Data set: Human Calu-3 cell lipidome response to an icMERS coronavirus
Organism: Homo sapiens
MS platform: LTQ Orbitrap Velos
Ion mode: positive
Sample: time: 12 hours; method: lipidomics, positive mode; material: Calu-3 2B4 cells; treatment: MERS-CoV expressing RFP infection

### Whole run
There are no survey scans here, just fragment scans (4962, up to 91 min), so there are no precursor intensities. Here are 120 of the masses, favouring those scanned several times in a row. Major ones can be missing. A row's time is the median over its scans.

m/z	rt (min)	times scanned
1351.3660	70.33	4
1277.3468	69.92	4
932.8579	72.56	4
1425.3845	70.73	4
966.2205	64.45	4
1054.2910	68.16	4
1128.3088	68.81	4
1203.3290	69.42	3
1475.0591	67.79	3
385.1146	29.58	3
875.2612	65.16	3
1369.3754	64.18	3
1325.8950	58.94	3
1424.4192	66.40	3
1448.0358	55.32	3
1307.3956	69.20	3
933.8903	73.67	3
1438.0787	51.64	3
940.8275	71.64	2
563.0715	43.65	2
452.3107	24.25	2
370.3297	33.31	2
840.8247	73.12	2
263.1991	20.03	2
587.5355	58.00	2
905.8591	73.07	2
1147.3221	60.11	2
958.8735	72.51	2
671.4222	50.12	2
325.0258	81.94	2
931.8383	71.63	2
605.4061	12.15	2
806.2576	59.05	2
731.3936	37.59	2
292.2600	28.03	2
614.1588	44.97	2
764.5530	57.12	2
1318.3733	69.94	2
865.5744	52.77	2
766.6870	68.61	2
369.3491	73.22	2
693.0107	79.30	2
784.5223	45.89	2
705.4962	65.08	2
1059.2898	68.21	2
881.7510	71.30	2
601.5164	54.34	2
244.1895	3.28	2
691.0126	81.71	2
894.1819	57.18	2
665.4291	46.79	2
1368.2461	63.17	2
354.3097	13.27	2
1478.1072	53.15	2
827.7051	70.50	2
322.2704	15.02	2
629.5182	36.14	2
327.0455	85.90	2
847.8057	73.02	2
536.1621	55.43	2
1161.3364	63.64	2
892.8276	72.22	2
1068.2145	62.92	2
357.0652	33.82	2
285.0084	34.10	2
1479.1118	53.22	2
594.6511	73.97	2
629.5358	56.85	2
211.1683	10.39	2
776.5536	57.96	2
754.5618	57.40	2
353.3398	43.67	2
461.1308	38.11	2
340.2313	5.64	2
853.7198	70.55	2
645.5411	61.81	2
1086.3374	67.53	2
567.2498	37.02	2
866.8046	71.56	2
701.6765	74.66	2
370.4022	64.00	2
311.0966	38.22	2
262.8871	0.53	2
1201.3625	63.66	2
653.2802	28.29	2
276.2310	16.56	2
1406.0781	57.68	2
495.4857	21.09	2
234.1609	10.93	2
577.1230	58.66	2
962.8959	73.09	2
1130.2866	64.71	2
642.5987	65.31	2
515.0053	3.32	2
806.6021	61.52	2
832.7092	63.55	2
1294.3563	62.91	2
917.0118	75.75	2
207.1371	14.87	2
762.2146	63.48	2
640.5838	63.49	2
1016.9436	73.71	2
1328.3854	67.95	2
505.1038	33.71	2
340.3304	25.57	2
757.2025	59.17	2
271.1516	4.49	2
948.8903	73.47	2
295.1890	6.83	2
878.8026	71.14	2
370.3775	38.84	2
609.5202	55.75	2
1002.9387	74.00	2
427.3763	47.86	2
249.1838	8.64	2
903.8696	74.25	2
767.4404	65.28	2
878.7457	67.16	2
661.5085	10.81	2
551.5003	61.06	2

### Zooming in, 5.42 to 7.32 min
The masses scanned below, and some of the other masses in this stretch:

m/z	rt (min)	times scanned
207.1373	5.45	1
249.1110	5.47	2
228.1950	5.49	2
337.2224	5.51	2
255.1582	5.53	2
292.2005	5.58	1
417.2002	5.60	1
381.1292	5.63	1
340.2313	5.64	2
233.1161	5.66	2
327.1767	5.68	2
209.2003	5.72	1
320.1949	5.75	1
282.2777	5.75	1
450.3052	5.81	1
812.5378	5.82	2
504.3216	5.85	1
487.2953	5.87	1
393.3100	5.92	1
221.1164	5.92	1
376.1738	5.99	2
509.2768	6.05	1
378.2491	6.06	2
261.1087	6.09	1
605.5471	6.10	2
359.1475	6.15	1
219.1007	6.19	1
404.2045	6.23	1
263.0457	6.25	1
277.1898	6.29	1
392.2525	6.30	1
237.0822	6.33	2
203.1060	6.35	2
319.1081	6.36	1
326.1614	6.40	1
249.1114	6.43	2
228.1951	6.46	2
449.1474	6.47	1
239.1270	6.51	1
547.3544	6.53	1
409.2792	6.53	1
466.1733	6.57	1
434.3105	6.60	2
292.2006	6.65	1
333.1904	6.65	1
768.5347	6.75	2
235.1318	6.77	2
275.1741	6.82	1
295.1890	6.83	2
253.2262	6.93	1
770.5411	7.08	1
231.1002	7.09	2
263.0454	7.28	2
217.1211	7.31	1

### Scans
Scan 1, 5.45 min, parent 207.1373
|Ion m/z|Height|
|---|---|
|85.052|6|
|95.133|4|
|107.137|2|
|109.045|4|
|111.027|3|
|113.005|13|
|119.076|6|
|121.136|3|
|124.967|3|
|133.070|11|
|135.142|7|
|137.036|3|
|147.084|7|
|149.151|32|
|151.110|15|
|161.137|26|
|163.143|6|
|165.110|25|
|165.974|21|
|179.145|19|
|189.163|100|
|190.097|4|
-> Composition C13H19O2+; not identified further. A better scan would help confirm this. Much of the strong signal is not assigned to this ion.

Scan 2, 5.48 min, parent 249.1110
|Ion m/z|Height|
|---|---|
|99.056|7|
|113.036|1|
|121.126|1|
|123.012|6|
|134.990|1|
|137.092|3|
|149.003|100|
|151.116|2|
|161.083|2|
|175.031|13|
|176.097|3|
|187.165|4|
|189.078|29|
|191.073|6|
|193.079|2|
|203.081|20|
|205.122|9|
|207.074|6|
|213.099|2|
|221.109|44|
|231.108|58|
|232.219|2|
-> Composition C14H17O4+; not identified further. A better scan would help confirm this. Much of the strong signal is not assigned to this ion.

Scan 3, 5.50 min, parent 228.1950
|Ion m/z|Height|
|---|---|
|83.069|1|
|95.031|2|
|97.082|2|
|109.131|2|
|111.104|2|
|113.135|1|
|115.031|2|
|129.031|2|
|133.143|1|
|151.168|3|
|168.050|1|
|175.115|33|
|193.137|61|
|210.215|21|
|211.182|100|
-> Best ion formula, uncertain: C13H26NO2+. A better scan would help confirm this. Much of the strong signal is not assigned to this ion.

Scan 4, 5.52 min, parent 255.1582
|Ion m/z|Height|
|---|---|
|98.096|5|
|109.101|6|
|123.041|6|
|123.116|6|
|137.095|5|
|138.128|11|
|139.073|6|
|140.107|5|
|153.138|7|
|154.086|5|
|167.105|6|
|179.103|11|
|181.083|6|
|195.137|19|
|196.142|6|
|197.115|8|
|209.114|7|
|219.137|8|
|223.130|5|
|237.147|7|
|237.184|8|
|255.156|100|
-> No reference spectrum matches. Formula: undetermined. Neutral losses: 2 H2O to 219.137, C2H4O2 to 195.137, C5H8O4 to 123.116, C6H10O4 to 109.101. By mass alone: 153.138 C9H17N2+, 138.128 C9H16N+, 123.116 C9H15+, 109.101 C8H13+, 98.096 C6H12N+.

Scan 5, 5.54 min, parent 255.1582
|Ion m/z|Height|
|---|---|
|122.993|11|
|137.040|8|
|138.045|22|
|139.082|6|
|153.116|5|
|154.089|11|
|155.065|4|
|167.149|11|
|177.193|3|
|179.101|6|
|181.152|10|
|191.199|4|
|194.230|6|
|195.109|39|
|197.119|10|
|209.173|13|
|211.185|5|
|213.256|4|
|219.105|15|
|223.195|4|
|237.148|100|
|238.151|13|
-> Best ion formula, uncertain: C14H23O4+. A better scan would help confirm this. Much of the strong signal is not assigned to this ion.

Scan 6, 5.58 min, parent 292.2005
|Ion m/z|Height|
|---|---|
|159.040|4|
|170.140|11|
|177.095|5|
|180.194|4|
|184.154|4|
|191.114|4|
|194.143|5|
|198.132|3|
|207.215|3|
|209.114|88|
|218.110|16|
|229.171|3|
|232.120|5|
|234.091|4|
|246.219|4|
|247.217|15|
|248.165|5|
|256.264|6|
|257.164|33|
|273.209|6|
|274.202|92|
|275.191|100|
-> Best ion formula, uncertain: C16H26N3O2+. A better scan would help confirm this. Much of the strong signal is not assigned to this ion.

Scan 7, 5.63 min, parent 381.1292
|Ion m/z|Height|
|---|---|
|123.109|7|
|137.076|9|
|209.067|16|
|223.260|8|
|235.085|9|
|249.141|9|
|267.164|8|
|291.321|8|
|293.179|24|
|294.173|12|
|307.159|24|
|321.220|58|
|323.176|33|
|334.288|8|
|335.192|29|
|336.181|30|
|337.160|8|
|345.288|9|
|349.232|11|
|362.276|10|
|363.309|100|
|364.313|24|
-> Best ion formula, uncertain: C20H22NaO6+.

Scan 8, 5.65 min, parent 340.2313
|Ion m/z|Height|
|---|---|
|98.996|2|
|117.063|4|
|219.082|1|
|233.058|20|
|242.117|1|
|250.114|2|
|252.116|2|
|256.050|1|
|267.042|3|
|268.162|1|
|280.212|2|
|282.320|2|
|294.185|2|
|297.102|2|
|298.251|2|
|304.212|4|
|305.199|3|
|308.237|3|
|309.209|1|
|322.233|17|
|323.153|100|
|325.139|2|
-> Composition C15H34NO7+; not identified further. A better scan would help confirm this. Much of the strong signal is not assigned to this ion.

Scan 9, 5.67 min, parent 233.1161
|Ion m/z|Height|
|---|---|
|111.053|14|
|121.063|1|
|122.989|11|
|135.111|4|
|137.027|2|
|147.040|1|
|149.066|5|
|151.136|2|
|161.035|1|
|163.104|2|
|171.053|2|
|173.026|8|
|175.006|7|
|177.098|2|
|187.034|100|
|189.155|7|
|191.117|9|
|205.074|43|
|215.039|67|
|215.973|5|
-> Composition C14H17O3+; not identified further. A better scan would help confirm this. Much of the strong signal is not assigned to this ion.

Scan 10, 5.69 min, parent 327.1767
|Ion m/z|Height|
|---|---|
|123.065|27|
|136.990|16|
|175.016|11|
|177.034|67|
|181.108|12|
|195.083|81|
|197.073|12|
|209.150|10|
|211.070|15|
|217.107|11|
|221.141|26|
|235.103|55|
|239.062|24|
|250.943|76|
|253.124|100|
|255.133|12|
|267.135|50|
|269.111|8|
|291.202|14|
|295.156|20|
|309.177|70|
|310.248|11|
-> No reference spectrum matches. Formula: undetermined. Neutral losses: HCl to 291.202. By mass alone: 123.065 C4H11O4+.

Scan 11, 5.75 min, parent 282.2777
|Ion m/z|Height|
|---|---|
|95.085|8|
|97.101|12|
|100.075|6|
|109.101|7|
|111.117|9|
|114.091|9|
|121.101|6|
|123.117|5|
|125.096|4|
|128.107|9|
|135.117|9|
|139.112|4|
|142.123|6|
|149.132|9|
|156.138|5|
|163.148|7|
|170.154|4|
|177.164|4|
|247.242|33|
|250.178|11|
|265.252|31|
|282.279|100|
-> A weak lead: FA 18:1 amide, C18H35NO, [M+H]+. Estimated probability 0.61.

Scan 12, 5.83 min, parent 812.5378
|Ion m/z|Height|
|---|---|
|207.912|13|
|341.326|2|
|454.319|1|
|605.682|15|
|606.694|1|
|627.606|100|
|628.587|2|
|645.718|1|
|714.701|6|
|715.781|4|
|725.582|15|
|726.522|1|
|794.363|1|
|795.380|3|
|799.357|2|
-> Best ion formula, uncertain: C44H79NO10P+. This ion alone may not settle the call. Estimated probability 0.59.

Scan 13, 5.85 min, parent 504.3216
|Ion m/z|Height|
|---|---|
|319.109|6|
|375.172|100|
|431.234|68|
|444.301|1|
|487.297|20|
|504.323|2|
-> Best ion formula, uncertain: C29H47NO4P+. Estimated probability 0.59.
Chance of each structure for C29H43O4P [M+NH4]+: 0.47 CC(C)(C)c1cc2c(c(C(C)(C)C)c1)OP(=O)(O)Oc1c(cc(C(C)(C)C)cc1C(C)(C)C)C2; 0.53 none of these

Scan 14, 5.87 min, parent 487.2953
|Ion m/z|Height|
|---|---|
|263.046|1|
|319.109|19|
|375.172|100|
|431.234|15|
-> [M+H]+ of C29H43O4P; best candidate, uncertain: CC(C)(C)c1cc2c(c(C(C)(C)C)c1)OP(=O)(O)Oc1c(cc(C(C)(C)C)cc1C(C)(C)C)C2. Estimated probability 0.54. Likely class: Organic phosphoric acids and derivatives.
Chance of each structure for C29H43O4P [M+H]+: 0.54 CC(C)(C)c1cc2c(c(C(C)(C)C)c1)OP(=O)(O)Oc1c(cc(C(C)(C)C)cc1C(C)(C)C)C2; 0.04 CC(C)(C)c1ccc2c(C(C)(C)C)c1Cc1c(C(C)(C)C)ccc(c1C(C)(C)C)OP(=O)(O)O2; 0.04 COP1(=O)Oc2c(cc(C(C)(C)C)cc2C(C)(C)C)-c2cc(C(C)(C)C)cc(C(C)(C)C)c2O1; 0.04 CC(C)(C)c1cc2c(c(C(C)(C)C)c1)Cc1c(cc(C(C)(C)C)cc1C(C)(C)C)OP(=O)(O)O2; 0.34 none of these

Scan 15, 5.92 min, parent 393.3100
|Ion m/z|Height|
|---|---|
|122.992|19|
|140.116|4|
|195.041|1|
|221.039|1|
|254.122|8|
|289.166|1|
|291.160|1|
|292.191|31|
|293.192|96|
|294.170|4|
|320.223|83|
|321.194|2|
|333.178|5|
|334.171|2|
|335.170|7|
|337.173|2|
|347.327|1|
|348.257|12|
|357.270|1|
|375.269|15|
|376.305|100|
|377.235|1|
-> Best ion formula, uncertain: C23H41N2O3+. A better scan would help confirm this.

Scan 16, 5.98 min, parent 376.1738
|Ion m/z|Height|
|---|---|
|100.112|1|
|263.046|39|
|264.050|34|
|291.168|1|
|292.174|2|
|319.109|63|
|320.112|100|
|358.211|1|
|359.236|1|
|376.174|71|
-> Best ion formula, uncertain: C20H26NO6+. A better scan would help confirm this. Estimated probability 0.69.

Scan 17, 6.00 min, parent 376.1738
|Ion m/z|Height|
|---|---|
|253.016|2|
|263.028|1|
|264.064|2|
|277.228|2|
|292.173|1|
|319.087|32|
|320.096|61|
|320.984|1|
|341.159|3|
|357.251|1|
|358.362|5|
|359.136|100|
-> Composition C20H26NO6+; not identified further. A better scan would help confirm this.

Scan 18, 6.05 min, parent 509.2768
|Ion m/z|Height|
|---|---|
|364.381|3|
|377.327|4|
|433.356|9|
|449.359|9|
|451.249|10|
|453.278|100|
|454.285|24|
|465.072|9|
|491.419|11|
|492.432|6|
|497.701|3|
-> Best ion formula, uncertain: C29H43NaO4P+. This ion alone may not settle the call.

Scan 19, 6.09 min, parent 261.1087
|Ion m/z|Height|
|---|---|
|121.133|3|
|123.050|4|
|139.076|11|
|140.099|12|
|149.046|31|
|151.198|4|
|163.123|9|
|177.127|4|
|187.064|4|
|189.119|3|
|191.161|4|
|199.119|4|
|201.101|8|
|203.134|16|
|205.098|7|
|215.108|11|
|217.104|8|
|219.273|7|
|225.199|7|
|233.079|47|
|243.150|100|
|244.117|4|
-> Composition C13H18NaO4+; not identified further. This ion alone may not settle the call. Much of the strong signal is not assigned to this ion.

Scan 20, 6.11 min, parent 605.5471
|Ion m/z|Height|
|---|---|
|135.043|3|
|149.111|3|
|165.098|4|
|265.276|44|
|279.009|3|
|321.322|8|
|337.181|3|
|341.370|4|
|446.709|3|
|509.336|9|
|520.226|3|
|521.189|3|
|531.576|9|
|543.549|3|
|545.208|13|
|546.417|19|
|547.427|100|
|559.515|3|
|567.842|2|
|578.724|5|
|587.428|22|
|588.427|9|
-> Composition C39H73O4+; not identified further. A better scan would help confirm this. Much of the strong signal is not assigned to this ion.

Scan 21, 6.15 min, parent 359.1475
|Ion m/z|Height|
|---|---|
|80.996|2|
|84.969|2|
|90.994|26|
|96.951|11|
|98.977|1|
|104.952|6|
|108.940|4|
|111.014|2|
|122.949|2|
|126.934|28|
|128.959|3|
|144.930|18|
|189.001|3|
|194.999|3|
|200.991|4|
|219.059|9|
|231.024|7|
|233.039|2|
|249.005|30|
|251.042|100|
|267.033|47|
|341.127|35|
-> Best ion formula, uncertain: C20H23O6+. A better scan would help confirm this. Much of the strong signal is not assigned to this ion.

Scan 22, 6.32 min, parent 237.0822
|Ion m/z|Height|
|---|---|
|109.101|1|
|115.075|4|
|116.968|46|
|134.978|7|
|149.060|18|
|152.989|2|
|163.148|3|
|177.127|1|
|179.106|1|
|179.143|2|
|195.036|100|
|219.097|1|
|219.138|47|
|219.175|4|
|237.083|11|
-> Reads as inorganic or metal-containing ion. Estimated probability 0.54.

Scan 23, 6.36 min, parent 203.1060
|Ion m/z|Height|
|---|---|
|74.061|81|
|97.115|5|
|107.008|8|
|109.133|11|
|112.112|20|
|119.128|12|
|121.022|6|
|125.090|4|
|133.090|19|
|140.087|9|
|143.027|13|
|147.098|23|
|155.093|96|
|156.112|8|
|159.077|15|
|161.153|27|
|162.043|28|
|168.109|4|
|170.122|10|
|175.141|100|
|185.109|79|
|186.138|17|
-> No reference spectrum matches. Formula: undetermined. By mass alone: 156.112 C7H14N3O+, 112.112 C7H14N+.

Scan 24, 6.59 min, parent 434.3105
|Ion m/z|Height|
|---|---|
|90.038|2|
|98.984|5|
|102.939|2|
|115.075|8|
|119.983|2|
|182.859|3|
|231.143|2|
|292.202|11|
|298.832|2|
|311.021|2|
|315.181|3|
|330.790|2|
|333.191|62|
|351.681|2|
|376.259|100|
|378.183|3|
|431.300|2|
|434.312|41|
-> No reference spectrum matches. Formula: undetermined. By mass alone: 115.075 C6H11O2+.

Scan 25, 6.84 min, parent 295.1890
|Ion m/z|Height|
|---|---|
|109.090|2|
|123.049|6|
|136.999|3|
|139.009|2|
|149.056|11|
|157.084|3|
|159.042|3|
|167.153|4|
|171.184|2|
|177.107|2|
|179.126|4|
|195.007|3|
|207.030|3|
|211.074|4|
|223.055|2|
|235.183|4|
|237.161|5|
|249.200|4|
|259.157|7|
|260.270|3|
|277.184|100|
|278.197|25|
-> Best ion formula, uncertain: C17H27O4+. Much of the strong signal is not assigned to this ion.

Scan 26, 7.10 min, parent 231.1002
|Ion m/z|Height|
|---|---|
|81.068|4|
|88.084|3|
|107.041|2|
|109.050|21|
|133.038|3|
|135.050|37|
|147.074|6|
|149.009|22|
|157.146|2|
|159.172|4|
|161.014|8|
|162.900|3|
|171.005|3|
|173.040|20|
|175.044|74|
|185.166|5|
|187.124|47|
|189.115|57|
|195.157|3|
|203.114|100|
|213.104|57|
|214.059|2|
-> Composition C14H15O3+; not identified further. A better scan would help confirm this. Much of the strong signal is not assigned to this ion.

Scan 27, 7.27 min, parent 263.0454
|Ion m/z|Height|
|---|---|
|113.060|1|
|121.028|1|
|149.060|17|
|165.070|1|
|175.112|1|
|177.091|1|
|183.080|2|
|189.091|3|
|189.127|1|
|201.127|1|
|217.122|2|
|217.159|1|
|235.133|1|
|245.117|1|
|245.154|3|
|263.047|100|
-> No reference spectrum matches. Ranked ion formulas (unconfirmed): C13H12O4P+ 0.59. The first would be C13H11O4P as [M+H]+. Neutral losses: HPO3 to 183.080.

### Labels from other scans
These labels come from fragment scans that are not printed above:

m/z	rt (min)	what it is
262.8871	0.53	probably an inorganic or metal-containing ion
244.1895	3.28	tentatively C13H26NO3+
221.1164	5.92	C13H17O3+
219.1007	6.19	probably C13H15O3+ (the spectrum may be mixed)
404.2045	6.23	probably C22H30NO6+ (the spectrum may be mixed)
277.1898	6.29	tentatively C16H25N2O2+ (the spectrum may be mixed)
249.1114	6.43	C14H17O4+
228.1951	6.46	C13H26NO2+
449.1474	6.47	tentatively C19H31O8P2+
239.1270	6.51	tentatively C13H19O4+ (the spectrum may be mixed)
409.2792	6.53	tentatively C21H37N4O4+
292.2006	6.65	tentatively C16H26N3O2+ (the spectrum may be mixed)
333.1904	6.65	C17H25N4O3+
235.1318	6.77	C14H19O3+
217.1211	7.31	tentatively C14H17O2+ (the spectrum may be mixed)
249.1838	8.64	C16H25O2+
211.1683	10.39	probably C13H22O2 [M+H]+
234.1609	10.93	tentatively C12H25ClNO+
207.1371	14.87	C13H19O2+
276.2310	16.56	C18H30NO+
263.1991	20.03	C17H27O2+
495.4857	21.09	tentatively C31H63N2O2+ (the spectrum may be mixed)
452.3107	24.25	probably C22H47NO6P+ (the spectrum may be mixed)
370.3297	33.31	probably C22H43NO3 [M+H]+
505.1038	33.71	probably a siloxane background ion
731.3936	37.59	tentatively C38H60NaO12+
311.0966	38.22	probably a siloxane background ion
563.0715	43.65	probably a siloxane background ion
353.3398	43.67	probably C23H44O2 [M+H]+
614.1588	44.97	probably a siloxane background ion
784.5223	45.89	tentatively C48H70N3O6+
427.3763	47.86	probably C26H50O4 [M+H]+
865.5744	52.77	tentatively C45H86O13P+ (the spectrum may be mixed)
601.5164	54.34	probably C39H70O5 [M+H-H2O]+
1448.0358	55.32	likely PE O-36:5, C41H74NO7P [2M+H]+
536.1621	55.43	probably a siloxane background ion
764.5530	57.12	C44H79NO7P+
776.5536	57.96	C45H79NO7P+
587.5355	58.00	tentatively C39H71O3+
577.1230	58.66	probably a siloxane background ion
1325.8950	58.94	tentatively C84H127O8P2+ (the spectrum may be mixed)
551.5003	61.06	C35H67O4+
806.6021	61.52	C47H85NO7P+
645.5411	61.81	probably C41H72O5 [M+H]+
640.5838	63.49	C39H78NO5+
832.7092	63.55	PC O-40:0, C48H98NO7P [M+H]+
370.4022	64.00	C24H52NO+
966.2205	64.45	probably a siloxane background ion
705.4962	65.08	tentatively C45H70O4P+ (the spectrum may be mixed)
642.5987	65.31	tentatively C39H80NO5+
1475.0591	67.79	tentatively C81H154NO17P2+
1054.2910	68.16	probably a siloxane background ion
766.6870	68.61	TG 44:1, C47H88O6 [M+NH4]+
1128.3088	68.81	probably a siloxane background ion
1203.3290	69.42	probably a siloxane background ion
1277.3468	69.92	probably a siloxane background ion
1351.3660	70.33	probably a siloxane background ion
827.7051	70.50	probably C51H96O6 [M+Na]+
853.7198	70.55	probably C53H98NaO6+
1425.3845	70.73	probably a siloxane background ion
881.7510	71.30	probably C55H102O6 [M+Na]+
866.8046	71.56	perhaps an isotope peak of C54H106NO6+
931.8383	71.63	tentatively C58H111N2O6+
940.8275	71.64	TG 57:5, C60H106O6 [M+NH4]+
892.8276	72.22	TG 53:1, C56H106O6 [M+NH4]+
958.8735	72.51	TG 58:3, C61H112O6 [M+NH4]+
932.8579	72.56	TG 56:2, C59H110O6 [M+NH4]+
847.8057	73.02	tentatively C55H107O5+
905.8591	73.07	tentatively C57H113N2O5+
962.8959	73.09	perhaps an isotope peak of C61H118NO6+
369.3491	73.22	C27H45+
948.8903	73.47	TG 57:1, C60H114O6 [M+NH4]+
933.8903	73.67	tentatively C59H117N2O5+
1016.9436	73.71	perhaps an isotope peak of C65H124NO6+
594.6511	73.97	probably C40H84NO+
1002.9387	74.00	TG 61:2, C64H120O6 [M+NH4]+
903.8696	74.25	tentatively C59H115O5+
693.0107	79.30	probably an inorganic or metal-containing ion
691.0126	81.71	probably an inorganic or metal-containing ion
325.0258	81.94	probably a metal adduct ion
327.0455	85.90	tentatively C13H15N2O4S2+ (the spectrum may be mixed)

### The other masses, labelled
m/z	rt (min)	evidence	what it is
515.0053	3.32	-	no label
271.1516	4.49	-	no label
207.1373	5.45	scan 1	probably C13H19O2+ (the spectrum may be mixed)
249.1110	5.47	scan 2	probably C14H17O4+ (the spectrum may be mixed)
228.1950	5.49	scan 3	tentatively C13H26NO2+ (the spectrum may be mixed)
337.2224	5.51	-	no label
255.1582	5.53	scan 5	tentatively C14H23O4+ (the spectrum may be mixed)
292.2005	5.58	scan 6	tentatively C16H26N3O2+ (the spectrum may be mixed)
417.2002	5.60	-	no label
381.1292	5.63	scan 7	tentatively C20H22NaO6+
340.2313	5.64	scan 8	probably C15H34NO7+ (the spectrum may be mixed)
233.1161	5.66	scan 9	probably C14H17O3+ (the spectrum may be mixed)
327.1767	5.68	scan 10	no label
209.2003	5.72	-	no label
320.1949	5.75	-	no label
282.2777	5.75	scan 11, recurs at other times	tentatively FA 18:1 amide, C18H35NO [M+H]+, usually a lab contaminant (perhaps background, or a peak's tail)
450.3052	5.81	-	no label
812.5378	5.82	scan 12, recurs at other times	tentatively C44H79NO10P+ (perhaps background, or a peak's tail)
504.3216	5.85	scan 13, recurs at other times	tentatively C29H47NO4P+ (perhaps background, or a peak's tail)
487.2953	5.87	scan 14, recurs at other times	tentatively CC(C)(C)c1cc2c(c(C(C)(C)C)c1)OP(=O)(O)Oc1c(cc(C(C)(C)C)cc1C(C)(C)C)C2, C29H43O4P [M+H]+, usually a lab contaminant (perhaps background, or a peak's tail)
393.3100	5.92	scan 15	tentatively C23H41N2O3+
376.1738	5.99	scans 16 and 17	tentatively C20H26NO6+
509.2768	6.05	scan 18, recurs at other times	tentatively C29H43NaO4P+ (perhaps background, or a peak's tail)
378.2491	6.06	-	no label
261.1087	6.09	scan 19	probably C13H18NaO4+ (the spectrum may be mixed)
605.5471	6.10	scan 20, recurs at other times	probably C39H73O4+ (the spectrum may be mixed) (perhaps background, or a peak's tail)
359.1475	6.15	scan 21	tentatively C20H23O6+ (the spectrum may be mixed)
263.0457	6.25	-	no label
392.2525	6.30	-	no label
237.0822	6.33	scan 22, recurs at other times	probably an inorganic or metal-containing ion (perhaps background, or a peak's tail)
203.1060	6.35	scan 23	no label
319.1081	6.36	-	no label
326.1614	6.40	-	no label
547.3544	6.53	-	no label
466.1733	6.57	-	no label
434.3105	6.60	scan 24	no label
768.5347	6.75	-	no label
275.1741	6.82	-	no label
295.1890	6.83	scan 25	tentatively C17H27O4+ (the spectrum may be mixed)
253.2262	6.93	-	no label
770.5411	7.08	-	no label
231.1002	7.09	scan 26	probably C14H15O3+ (the spectrum may be mixed)
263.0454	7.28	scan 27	no label
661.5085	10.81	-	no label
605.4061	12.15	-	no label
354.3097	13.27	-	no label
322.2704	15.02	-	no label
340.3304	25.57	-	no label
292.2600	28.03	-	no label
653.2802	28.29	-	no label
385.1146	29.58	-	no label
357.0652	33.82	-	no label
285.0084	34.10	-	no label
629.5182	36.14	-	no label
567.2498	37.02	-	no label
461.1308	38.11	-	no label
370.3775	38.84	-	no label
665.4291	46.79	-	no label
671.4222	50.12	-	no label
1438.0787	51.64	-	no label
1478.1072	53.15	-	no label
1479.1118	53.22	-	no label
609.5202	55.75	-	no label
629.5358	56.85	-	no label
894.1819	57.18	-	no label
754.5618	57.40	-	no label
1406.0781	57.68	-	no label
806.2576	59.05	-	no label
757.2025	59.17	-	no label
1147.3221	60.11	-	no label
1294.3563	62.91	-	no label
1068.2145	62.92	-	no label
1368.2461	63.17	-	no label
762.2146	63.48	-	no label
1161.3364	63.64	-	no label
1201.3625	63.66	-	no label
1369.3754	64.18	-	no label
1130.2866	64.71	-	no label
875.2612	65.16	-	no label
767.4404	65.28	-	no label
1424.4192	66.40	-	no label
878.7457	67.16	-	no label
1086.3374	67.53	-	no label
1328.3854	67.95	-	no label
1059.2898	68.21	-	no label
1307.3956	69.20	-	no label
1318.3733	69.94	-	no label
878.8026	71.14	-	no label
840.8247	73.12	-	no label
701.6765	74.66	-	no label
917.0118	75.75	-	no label